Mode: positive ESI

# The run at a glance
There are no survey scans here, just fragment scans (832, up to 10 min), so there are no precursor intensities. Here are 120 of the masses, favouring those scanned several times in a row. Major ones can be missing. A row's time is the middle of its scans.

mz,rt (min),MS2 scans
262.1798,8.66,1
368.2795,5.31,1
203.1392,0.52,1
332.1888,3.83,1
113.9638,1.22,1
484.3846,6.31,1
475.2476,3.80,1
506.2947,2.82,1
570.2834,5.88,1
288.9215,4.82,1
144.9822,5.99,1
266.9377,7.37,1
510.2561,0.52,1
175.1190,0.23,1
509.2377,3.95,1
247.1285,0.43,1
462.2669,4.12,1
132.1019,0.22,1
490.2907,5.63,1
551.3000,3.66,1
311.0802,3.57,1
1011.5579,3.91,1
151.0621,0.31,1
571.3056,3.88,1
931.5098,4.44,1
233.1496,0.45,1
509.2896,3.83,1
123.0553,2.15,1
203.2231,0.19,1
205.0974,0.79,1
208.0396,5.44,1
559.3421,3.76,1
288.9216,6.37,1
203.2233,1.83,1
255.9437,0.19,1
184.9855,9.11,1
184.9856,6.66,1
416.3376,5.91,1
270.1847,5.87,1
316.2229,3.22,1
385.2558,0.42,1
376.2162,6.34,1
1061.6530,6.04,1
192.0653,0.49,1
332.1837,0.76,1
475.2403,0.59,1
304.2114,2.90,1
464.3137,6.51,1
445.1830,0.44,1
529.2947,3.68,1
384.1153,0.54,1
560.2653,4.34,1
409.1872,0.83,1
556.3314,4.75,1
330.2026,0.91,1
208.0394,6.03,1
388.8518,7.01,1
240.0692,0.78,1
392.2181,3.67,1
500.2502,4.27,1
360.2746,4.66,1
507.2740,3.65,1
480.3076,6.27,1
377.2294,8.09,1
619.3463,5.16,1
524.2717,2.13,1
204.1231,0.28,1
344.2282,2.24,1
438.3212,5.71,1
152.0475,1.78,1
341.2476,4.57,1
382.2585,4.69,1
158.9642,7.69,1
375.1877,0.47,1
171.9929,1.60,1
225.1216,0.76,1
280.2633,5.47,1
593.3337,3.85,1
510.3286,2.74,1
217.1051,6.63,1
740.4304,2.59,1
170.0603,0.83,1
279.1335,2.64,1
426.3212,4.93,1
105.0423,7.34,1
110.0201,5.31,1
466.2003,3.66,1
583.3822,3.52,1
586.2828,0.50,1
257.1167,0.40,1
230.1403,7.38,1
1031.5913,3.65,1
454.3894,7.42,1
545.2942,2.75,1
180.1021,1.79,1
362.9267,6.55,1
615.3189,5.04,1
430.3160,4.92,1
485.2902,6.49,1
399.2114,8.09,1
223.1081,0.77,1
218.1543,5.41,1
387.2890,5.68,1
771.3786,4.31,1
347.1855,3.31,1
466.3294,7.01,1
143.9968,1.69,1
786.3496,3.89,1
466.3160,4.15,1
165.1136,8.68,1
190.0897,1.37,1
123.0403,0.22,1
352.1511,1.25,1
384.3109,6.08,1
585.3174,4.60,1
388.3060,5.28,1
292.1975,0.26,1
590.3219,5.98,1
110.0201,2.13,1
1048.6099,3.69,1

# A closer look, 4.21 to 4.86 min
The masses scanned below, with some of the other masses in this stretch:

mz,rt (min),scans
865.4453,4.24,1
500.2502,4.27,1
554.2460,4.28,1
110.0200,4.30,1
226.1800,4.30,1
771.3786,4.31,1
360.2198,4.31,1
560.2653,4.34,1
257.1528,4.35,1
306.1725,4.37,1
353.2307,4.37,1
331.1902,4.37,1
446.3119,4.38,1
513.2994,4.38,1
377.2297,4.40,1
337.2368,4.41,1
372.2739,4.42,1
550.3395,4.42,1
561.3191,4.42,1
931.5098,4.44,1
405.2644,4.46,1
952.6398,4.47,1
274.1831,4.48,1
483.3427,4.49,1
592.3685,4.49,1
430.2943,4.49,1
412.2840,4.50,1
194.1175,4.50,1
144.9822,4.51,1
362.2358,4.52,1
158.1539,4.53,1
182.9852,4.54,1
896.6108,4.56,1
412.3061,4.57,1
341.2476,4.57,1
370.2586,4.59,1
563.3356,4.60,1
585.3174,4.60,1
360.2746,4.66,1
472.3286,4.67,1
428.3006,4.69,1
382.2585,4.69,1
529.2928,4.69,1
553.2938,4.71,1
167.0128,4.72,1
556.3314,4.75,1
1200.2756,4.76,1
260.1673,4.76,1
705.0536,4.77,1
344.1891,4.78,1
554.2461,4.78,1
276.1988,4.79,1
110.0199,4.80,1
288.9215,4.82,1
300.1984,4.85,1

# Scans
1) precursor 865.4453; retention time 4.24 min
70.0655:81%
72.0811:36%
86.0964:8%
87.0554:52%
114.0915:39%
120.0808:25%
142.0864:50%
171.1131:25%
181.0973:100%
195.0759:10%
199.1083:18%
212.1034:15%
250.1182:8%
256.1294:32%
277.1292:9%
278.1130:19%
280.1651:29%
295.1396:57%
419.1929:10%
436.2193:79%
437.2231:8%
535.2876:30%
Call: Fragments with one fitting formula: 171.1131 C8H15N2O2+, 142.0864 C7H12NO2+, 120.0808 C8H10N+, 114.0915 C6H12NO+, 87.0554 C3H7N2O+, 86.0964 C5H12N+, 72.0811 C4H10N+, 70.0655 C4H8N+. Formula: undetermined. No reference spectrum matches.

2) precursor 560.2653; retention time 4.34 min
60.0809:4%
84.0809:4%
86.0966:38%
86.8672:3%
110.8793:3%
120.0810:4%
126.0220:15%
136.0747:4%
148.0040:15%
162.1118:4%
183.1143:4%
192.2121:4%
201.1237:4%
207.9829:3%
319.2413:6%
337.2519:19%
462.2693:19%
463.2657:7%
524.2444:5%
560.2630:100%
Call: Precursor loses 2 H2O to 524.2444. Fragments with one fitting formula: 120.0810 C8H10N+, 86.0966 C5H12N+, 84.0809 C5H10N+, 60.0809 C3H10N+. Formula: undetermined. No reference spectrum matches.

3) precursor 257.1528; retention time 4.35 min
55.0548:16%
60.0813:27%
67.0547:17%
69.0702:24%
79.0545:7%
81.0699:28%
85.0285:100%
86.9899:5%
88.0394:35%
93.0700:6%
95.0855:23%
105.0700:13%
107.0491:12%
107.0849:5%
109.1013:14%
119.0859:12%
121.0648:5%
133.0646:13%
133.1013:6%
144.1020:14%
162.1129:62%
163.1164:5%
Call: Fragments with one fitting formula: 133.1013 C10H13+, 121.0648 C8H9O+, 119.0859 C9H11+, 109.1013 C8H13+, 107.0491 C7H7O+, 105.0700 C8H9+, 95.0855 C7H11+, 93.0700 C7H9+, 85.0285 C4H5O2+, 81.0699 C6H9+, 79.0545 C6H7+, 69.0702 C5H9+, 67.0547 C5H7+, 60.0813 C3H10N+, 55.0548 C4H7+. Formula: undetermined. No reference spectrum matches.

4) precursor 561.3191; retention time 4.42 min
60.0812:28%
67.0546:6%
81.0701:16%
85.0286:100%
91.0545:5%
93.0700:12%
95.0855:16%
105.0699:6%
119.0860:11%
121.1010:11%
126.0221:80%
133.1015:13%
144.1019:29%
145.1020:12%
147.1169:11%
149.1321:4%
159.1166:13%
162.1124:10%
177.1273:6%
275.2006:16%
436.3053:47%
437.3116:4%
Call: Fragments with one fitting formula: 159.1166 C12H15+, 147.1169 C11H15+, 145.1020 C11H13+, 144.1019 C7H14NO2+, 133.1015 C10H13+, 121.1010 C9H13+, 119.0860 C9H11+, 105.0699 C8H9+, 95.0855 C7H11+, 93.0700 C7H9+, 91.0545 C7H7+, 85.0286 C4H5O2+, 81.0701 C6H9+, 67.0546 C5H7+, 60.0812 C3H10N+. Formula: undetermined. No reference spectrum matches.

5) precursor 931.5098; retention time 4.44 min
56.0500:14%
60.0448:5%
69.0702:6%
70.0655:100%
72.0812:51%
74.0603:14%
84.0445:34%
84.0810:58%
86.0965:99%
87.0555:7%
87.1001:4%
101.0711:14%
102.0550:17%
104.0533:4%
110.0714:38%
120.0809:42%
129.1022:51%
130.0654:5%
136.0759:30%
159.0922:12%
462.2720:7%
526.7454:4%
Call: Fragments with one fitting formula: 159.0922 C10H11N2+, 136.0759 C8H10NO+, 130.0654 C9H8N+, 129.1022 C6H13N2O+, 120.0809 C8H10N+, 110.0714 C5H8N3+, 102.0550 C4H8NO2+, 101.0711 C4H9N2O+, 87.0555 C3H7N2O+, 86.0965 C5H12N+, 84.0810 C5H10N+, 84.0445 C4H6NO+, 74.0603 C3H8NO+, 72.0812 C4H10N+, 70.0655 C4H8N+, 69.0702 C5H9+, 60.0448 C2H6NO+, 56.0500 C3H6N+. Formula: undetermined. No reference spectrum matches.

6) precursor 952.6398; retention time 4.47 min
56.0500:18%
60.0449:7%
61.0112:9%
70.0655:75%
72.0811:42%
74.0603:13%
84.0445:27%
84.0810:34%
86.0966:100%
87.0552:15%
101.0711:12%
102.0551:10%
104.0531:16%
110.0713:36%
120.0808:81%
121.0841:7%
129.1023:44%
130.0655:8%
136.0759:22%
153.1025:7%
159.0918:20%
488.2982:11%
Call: Fragments with one fitting formula: 159.0918 C10H11N2+, 153.1025 C8H13N2O+, 136.0759 C8H10NO+, 130.0655 C9H8N+, 129.1023 C6H13N2O+, 120.0808 C8H10N+, 110.0713 C5H8N3+, 102.0551 C4H8NO2+, 101.0711 C4H9N2O+, 87.0552 C3H7N2O+, 86.0966 C5H12N+, 84.0810 C5H10N+, 84.0445 C4H6NO+, 74.0603 C3H8NO+, 72.0811 C4H10N+, 70.0655 C4H8N+, 60.0449 C2H6NO+, 56.0500 C3H6N+. Formula: undetermined. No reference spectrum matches.

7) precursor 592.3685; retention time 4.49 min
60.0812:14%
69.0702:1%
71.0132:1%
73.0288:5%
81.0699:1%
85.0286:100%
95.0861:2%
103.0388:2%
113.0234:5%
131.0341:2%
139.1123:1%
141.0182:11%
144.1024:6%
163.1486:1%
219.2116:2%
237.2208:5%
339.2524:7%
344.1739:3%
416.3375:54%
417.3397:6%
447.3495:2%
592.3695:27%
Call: Ion C29H54NO11+, likely [M+H]+ of C29H53NO11; structure open. Estimated probability 0.84. Likely class: Fatty Acyls.
Candidates for C29H53NO11 [M+H]+, with the chance of each: C[N+](C)(C)CC(CC(=O)[O-])OC(=O)CCCCCCCCCCCCCCCOC1OC(C(=O)O)C(O)C(O)C1O (in silico): 17% | other: 83%
Assigned peaks: 60.0812 C3H10N+ | 73.0288 C3H5O2+ | 85.0286 C4H5O2+ | 113.0234 C5H5O3+ | 141.0182 C6H5O4+ | 144.1024 C7H14NO2+ | 237.2208 C16H29O+ | 339.2524 C20H35O4+ | 416.3375 C23H46NO5+ | 592.3695 precursor

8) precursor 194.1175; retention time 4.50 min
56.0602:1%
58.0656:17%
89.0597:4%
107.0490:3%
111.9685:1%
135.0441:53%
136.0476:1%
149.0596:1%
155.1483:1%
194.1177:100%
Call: Tentatively (4-carboxyphenyl)methyl-trimethylazanium, C[N+](C)(C)Cc1ccc(C(=O)O)cc1 (C11H16NO2, [M]+). Estimated probability 0.58.
Candidates for C11H16NO2 [M]+, with the chance of each: (4-carboxyphenyl)methyl-trimethylazanium, C[N+](C)(C)Cc1ccc(C(=O)O)cc1: 58% | (3-carboxyphenyl)methyl-trimethylazanium, C[N+](C)(C)Cc1cccc(C(=O)O)c1: 6% | other: 36%
Assigned peaks: 58.0656 C3H8N+ | 107.0490 C7H7O+ loss of C4H9NO | 135.0441 C8H7O2+ loss of C3H9N | 194.1177 precursor

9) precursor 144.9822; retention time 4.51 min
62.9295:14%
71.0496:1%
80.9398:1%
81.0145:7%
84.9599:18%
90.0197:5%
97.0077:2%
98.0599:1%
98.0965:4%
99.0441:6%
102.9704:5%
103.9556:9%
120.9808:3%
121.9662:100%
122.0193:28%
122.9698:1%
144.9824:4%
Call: Reads as inorganic or metal-containing ion. Estimated probability 0.80.

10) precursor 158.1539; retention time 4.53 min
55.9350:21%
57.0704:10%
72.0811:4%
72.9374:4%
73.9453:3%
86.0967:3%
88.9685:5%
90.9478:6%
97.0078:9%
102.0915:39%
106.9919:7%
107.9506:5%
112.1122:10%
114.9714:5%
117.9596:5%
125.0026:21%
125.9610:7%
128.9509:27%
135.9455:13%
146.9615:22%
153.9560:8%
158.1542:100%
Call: Ion C9H20NO+, likely [M+H]+ of C9H19NO; structure open.

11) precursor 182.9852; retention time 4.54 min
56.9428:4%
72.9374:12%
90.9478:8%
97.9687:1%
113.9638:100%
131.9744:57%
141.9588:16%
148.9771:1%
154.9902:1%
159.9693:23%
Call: Reads as inorganic or metal-containing ion. Estimated probability 0.80.

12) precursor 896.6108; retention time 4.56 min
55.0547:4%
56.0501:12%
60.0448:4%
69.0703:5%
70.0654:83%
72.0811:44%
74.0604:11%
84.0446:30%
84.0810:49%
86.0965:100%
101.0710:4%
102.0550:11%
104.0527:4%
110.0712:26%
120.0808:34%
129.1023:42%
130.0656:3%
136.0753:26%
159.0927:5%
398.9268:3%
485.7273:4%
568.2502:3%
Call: Fragments with one fitting formula: 129.1023 C6H13N2O+, 120.0808 C8H10N+, 110.0712 C5H8N3+, 102.0550 C4H8NO2+, 86.0965 C5H12N+, 84.0810 C5H10N+, 84.0446 C4H6NO+, 74.0604 C3H8NO+, 72.0811 C4H10N+, 70.0654 C4H8N+, 56.0501 C3H6N+. Formula: undetermined. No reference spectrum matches.

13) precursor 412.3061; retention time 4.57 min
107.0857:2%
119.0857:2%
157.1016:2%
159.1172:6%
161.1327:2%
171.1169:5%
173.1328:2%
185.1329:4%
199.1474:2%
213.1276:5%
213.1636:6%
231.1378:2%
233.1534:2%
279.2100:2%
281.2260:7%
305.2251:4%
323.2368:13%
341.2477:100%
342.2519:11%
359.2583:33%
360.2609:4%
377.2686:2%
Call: Tentatively Norcholic acid, CC(CC(=O)O)C1CCC2C3C(O)CC4CC(O)CCC4(C)C3CC(O)C12C (C23H38O5, [M+NH4]+). Estimated probability 0.53. Likely class: Steroids and steroid derivatives.
Candidates for C23H38O5 [M+NH4]+, with the chance of each: Norcholic acid, CC(CC(=O)O)C1CCC2C3C(O)CC4CC(O)CCC4(C)C3CC(O)C12C: 53% | CC(CCC(=O)O)C1CCC2C1C(O)CC1C2C(O)CC2CC(O)CCC21C: 8% | CC(CCC(=O)O)C1CCC2C3C(O)CC4CC(O)CCC4C3CC(O)C12C: 5% | Noravicholic acid, CC(CC(=O)O)C1C(O)CC2C3C(O)CC4CC(O)CCC4(C)C3CCC21C: 4% | CC(CCC(=O)O)C1C(O)CC2C1CCC1C2C(O)CC2CC(O)CCC21C: 4% | other: 26%
Assigned peaks: 159.1172 C12H15+ | 171.1169 C13H15+ | 213.1276 C15H17O+ | 213.1636 C16H21+ | 281.2260 C21H29+ | 323.2368 C23H31O+ | 341.2477 C23H33O2+ | 359.2583 C23H35O3+ loss of 2 H2O + NH3

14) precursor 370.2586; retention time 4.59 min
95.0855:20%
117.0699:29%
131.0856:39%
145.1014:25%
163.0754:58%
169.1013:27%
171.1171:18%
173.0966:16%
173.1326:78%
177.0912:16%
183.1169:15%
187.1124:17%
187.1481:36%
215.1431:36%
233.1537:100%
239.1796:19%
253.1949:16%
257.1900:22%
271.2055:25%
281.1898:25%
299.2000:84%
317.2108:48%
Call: Ion formula C20H36NO5+; adduct and structure open. Estimated probability 1.00.
Assigned peaks: 95.0855 C7H11+ | 117.0699 C9H9+ | 131.0856 C10H11+ | 145.1014 C11H13+ | 163.0754 C10H11O2+ | 169.1013 C13H13+ | 171.1171 C13H15+ | 173.0966 C12H13O+ | 173.1326 C13H17+ | 177.0912 C11H13O2+ | 183.1169 C14H15+ | 187.1124 C13H15O+ | 187.1481 C14H19+ | 239.1796 C18H23+ | 253.1949 C19H25+ | 257.1900 C18H25O+ | 271.2055 C19H27O+ | 281.1898 C20H25O+ | 299.2000 C20H27O2+ | 317.2108 C20H29O3+ loss of 2 H2O + NH3

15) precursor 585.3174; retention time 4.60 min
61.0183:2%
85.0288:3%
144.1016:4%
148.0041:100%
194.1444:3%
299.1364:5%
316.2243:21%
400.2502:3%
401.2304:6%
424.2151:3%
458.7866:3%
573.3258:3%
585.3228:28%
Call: Tentative composition C27H50N2NaO8S+. Estimated probability 0.65.
Candidates for C27H50N2O8S [M+Na]+, with the chance of each: C[N+](C)(C)CC(CC(=O)[O-])OC(=O)CCCCCCCC=CCCCCCCCC(=O)NCCS(=O)(=O)O (in silico): 15% | other: 85%
Assigned peaks: 144.1016 C7H14NO2+ | 148.0041 C2H7NNaO3S+ | 316.2243 C18H31NNaO2+ | 585.3228 precursor

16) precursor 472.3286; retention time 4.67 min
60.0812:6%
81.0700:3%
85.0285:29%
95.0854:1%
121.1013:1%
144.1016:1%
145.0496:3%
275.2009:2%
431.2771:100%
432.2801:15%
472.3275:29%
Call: Tentative composition C25H46NO7+. A better scan would help confirm this. Some main peaks are unassigned, so the spectrum may be mixed.

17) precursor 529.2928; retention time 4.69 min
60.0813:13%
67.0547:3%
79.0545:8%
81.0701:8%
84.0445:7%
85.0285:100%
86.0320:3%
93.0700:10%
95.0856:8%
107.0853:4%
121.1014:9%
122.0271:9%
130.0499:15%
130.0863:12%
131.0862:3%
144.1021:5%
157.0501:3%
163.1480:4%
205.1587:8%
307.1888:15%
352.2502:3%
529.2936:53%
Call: Fragments with one fitting formula: 130.0863 C6H12NO2+, 130.0499 C5H8NO3+, 121.1014 C9H13+, 95.0856 C7H11+, 93.0700 C7H9+, 85.0285 C4H5O2+, 84.0445 C4H6NO+, 81.0701 C6H9+, 79.0545 C6H7+, 60.0813 C3H10N+. Formula: undetermined. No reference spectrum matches.

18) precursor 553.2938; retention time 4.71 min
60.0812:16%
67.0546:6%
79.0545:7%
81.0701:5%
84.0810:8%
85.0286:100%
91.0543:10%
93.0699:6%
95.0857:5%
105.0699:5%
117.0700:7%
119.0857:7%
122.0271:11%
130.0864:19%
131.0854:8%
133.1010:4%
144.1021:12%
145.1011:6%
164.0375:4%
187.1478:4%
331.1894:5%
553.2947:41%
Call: Fragments with one fitting formula: 145.1011 C11H13+, 144.1021 C7H14NO2+, 131.0854 C10H11+, 130.0864 C6H12NO2+, 119.0857 C9H11+, 117.0700 C9H9+, 105.0699 C8H9+, 93.0699 C7H9+, 91.0543 C7H7+, 85.0286 C4H5O2+, 84.0810 C5H10N+, 81.0701 C6H9+, 79.0545 C6H7+, 67.0546 C5H7+, 60.0812 C3H10N+. Ranked ion formulas (unconfirmed): C28H45N2O7S+, score 0.41. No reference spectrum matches.

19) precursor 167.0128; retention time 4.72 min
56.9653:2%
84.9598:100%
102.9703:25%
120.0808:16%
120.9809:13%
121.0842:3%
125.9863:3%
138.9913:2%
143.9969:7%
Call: Probably not a sample metabolite as such: calcium adduct ion, CaC5H7N2O2+. Estimated probability 0.86.

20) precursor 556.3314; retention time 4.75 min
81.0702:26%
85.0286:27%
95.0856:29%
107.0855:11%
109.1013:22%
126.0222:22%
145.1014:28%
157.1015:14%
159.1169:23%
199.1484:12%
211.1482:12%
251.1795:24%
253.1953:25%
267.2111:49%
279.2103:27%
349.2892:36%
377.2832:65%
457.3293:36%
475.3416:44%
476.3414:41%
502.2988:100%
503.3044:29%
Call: Ion C29H50NO7S+, likely [M+H]+ of C29H49NO7S; structure open. Estimated probability 0.83. Likely class: Steroids and steroid derivatives.
Assigned peaks: 81.0702 C6H9+ | 85.0286 C4H5O2+ | 95.0856 C7H11+ | 107.0855 C8H11+ | 109.1013 C8H13+ | 126.0222 C2H8NO3S+ | 145.1014 C11H13+ | 157.1015 C12H13+ | 159.1169 C12H15+ | 199.1484 C15H19+ | 211.1482 C16H19+ | 251.1795 C19H23+ | 253.1953 C19H25+ | 267.2111 C20H27+ | 279.2103 C21H27+ | 349.2892 C26H37+ | 377.2832 C27H37O+ | 475.3416 C29H47O5+ loss of H3NO2S | 502.2988 C29H44NO4S+ loss of 3 H2O

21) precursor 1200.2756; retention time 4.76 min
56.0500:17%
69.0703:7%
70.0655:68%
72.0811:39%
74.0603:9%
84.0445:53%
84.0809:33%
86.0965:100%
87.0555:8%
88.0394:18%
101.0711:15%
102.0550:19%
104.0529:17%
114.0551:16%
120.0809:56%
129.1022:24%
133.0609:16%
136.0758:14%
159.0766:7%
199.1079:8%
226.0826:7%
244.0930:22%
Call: Fragments with one fitting formula: 159.0766 C6H11N2O3+, 136.0758 C8H10NO+, 129.1022 C6H13N2O+, 120.0809 C8H10N+, 114.0551 C5H8NO2+, 102.0550 C4H8NO2+, 101.0711 C4H9N2O+, 88.0394 C3H6NO2+, 87.0555 C3H7N2O+, 86.0965 C5H12N+, 84.0809 C5H10N+, 84.0445 C4H6NO+, 74.0603 C3H8NO+, 72.0811 C4H10N+, 70.0655 C4H8N+, 69.0703 C5H9+, 56.0500 C3H6N+. Formula: undetermined. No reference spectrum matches.

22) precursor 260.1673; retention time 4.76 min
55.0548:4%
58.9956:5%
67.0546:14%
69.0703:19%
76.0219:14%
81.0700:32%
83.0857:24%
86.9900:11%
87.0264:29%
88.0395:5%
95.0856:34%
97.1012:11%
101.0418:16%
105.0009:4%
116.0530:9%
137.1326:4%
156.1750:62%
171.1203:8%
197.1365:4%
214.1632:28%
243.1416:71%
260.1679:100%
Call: Tentatively 2-nonyl-1,3-thiazolidine-4-carboxylic acid, CCCCCCCCCC1NC(C(=O)O)CS1 (C13H25NO2S, [M+H]+). Estimated probability 0.58. Likely class: Carboxylic acids and derivatives.
Candidates for C13H25NO2S [M+H]+, with the chance of each: 2-nonyl-1,3-thiazolidine-4-carboxylic acid, CCCCCCCCCC1NC(C(=O)O)CS1: 58% | other: 42%
Assigned peaks: 55.0548 C4H7+ | 58.9956 C2H3S+ | 67.0546 C5H7+ | 69.0703 C5H9+ | 76.0219 C2H6NS+ | 81.0700 C6H9+ | 83.0857 C6H11+ | 86.9900 C3H3OS+ | 87.0264 C4H7S+ | 88.0395 C3H6NO2+ | 95.0856 C7H11+ | 97.1012 C7H13+ | 101.0418 C5H9S+ | 105.0009 C3H5O2S+ | 116.0530 C5H10NS+ | 137.1326 C10H17+ | 156.1750 C10H22N+ | 171.1203 C10H19S+ loss of C3H7NO2 | 197.1365 C12H21S+ loss of CH5NO2 | 214.1632 C12H24NS+ loss of CH2O2 | 243.1416 C13H23O2S+ loss of NH3 | 260.1679 precursor

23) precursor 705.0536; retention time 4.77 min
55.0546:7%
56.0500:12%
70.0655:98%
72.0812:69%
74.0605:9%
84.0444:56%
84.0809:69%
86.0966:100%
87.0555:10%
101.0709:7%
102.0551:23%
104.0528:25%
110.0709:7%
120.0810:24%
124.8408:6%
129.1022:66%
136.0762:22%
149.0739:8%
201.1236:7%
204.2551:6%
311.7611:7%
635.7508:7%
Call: Fragments with one fitting formula: 136.0762 C8H10NO+, 129.1022 C6H13N2O+, 120.0810 C8H10N+, 110.0709 C5H8N3+, 102.0551 C4H8NO2+, 101.0709 C4H9N2O+, 87.0555 C3H7N2O+, 86.0966 C5H12N+, 84.0809 C5H10N+, 84.0444 C4H6NO+, 74.0605 C3H8NO+, 72.0812 C4H10N+, 70.0655 C4H8N+, 56.0500 C3H6N+, 55.0546 C4H7+. Formula: undetermined. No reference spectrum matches.

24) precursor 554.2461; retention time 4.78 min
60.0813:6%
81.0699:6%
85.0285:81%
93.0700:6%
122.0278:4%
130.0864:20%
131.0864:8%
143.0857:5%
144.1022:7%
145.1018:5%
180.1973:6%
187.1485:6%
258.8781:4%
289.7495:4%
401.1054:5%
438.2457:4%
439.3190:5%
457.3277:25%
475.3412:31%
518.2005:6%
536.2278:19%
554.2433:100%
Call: Fragments with one fitting formula: 145.1018 C11H13+, 144.1022 C7H14NO2+, 143.0857 C11H11+, 130.0864 C6H12NO2+, 93.0700 C7H9+, 85.0285 C4H5O2+, 81.0699 C6H9+, 60.0813 C3H10N+. Formula: undetermined. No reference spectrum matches.

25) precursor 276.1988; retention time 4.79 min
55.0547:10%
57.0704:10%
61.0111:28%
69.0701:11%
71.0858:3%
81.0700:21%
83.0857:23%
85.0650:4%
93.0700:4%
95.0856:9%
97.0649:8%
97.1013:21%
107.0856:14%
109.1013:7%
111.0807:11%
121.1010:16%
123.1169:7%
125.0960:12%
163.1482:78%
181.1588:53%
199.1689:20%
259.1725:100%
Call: Precursor loses NH3 to 259.1725. Ranked ion formulas (unconfirmed): C14H30NO2S+, score 0.81. The first would be C14H29NO2S as [M+H]+. If C14H30NO2S+: assigned ions: 259.1725 C14H27O2S+, 199.1689 C12H23O2+, 181.1588 C12H21O+, 163.1482 C12H19+, 125.0960 C8H13O+, 123.1169 C9H15+, 121.1010 C9H13+, 111.0807 C7H11O+, 109.1013 C8H13+, 107.0856 C8H11+, 97.1013 C7H13+, 97.0649 C6H9O+, 95.0856 C7H11+, 83.0857 C6H11+, 81.0700 C6H9+, 69.0701 C5H9+, 61.0111 C2H5S+, 57.0704 C4H9+, 55.0547 C4H7+. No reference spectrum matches.

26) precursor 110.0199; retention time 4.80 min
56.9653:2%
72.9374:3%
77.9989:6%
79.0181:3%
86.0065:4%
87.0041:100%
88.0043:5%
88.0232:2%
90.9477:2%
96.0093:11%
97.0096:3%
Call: Reads as inorganic or metal-containing ion. A better scan would help confirm this. Estimated probability 0.90.

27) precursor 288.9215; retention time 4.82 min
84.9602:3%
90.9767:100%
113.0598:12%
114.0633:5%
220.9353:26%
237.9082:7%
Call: Reads as inorganic or metal-containing ion. Estimated probability 0.80.

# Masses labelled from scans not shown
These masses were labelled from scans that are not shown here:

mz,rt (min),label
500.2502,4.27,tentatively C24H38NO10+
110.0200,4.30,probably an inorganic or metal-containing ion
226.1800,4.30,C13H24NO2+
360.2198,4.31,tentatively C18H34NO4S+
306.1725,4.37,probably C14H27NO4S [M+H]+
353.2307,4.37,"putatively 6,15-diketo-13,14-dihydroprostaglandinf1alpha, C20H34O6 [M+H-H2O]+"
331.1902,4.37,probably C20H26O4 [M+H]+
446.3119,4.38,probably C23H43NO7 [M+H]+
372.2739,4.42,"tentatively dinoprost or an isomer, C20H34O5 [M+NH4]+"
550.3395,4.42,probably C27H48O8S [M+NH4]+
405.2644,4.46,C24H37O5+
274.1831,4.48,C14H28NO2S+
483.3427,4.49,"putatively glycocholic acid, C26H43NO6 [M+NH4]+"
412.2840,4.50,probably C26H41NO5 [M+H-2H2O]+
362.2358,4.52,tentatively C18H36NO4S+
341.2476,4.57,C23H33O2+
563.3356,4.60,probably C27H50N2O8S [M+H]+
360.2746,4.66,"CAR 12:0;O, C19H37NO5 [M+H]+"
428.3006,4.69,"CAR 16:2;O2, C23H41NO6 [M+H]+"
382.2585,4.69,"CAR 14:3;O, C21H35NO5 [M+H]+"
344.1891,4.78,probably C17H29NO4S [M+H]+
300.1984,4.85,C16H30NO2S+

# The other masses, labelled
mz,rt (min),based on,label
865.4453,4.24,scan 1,unlabelled
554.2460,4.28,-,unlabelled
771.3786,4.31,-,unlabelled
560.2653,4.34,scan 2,unlabelled
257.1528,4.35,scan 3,unlabelled
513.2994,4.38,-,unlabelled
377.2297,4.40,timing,probably [M+Na]+ of the molecule that gives 372.2739 (tentatively dinoprost or an isomer)
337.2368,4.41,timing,probably [M+H-H2O]+ of the molecule that gives 372.2739 (tentatively dinoprost or an isomer)
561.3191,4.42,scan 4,unlabelled
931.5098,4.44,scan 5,unlabelled
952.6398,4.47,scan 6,unlabelled
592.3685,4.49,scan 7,probably C29H53NO11 [M+H]+
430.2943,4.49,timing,probably [M+H-2H2O]+ of the molecule that gives 483.3427 (putatively glycocholic acid)
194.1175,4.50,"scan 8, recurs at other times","tentatively (4-carboxyphenyl)methyl-trimethylazanium, C11H16NO2 [M]+, usually a lab contaminant (perhaps background, or a peak's tail)"
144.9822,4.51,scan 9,probably an inorganic or metal-containing ion
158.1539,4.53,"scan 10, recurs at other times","probably C9H19NO [M+H]+ (perhaps background, or a peak's tail)"
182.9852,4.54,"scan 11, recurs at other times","probably an inorganic or metal-containing ion (perhaps background, or a peak's tail)"
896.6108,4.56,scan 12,unlabelled
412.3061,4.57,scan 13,"tentatively Norcholic acid, C23H38O5 [M+NH4]+"
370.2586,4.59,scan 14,C20H36NO5+
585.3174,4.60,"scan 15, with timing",probably [M+Na]+ of the molecule that gives 563.3356 (C27H50N2O8S)
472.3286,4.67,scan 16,tentatively C25H46NO7+ (the spectrum may be mixed)
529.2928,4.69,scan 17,unlabelled
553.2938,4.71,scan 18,unlabelled
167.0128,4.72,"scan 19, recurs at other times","probably a calcium adduct ion (perhaps background, or a peak's tail)"
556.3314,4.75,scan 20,probably C29H49NO7S [M+H]+
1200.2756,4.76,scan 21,unlabelled
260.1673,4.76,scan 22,"tentatively 2-nonyl-1,3-thiazolidine-4-carboxylic acid, C13H25NO2S [M+H]+"
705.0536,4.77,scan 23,unlabelled
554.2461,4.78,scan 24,unlabelled
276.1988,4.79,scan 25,unlabelled
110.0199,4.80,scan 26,probably an inorganic or metal-containing ion
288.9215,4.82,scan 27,probably an inorganic or metal-containing ion

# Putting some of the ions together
- At 4.42 min, 3 masses probably come from one molecule, tentatively dinoprost or an isomer (C20H34O5): 372.2739 [M+NH4]+, 377.2297 [M+Na]+ and 337.2368 [M+H-H2O]+.
- At 4.49 min, 2 masses probably come from one molecule, putatively glycocholic acid (C26H43NO6): 483.3427 [M+NH4]+ and 430.2943 [M+H-2H2O]+.
- At 4.60 min, 2 masses probably come from one molecule, C27H50N2O8S: 563.3356 [M+H]+ and 585.3174 [M+Na]+.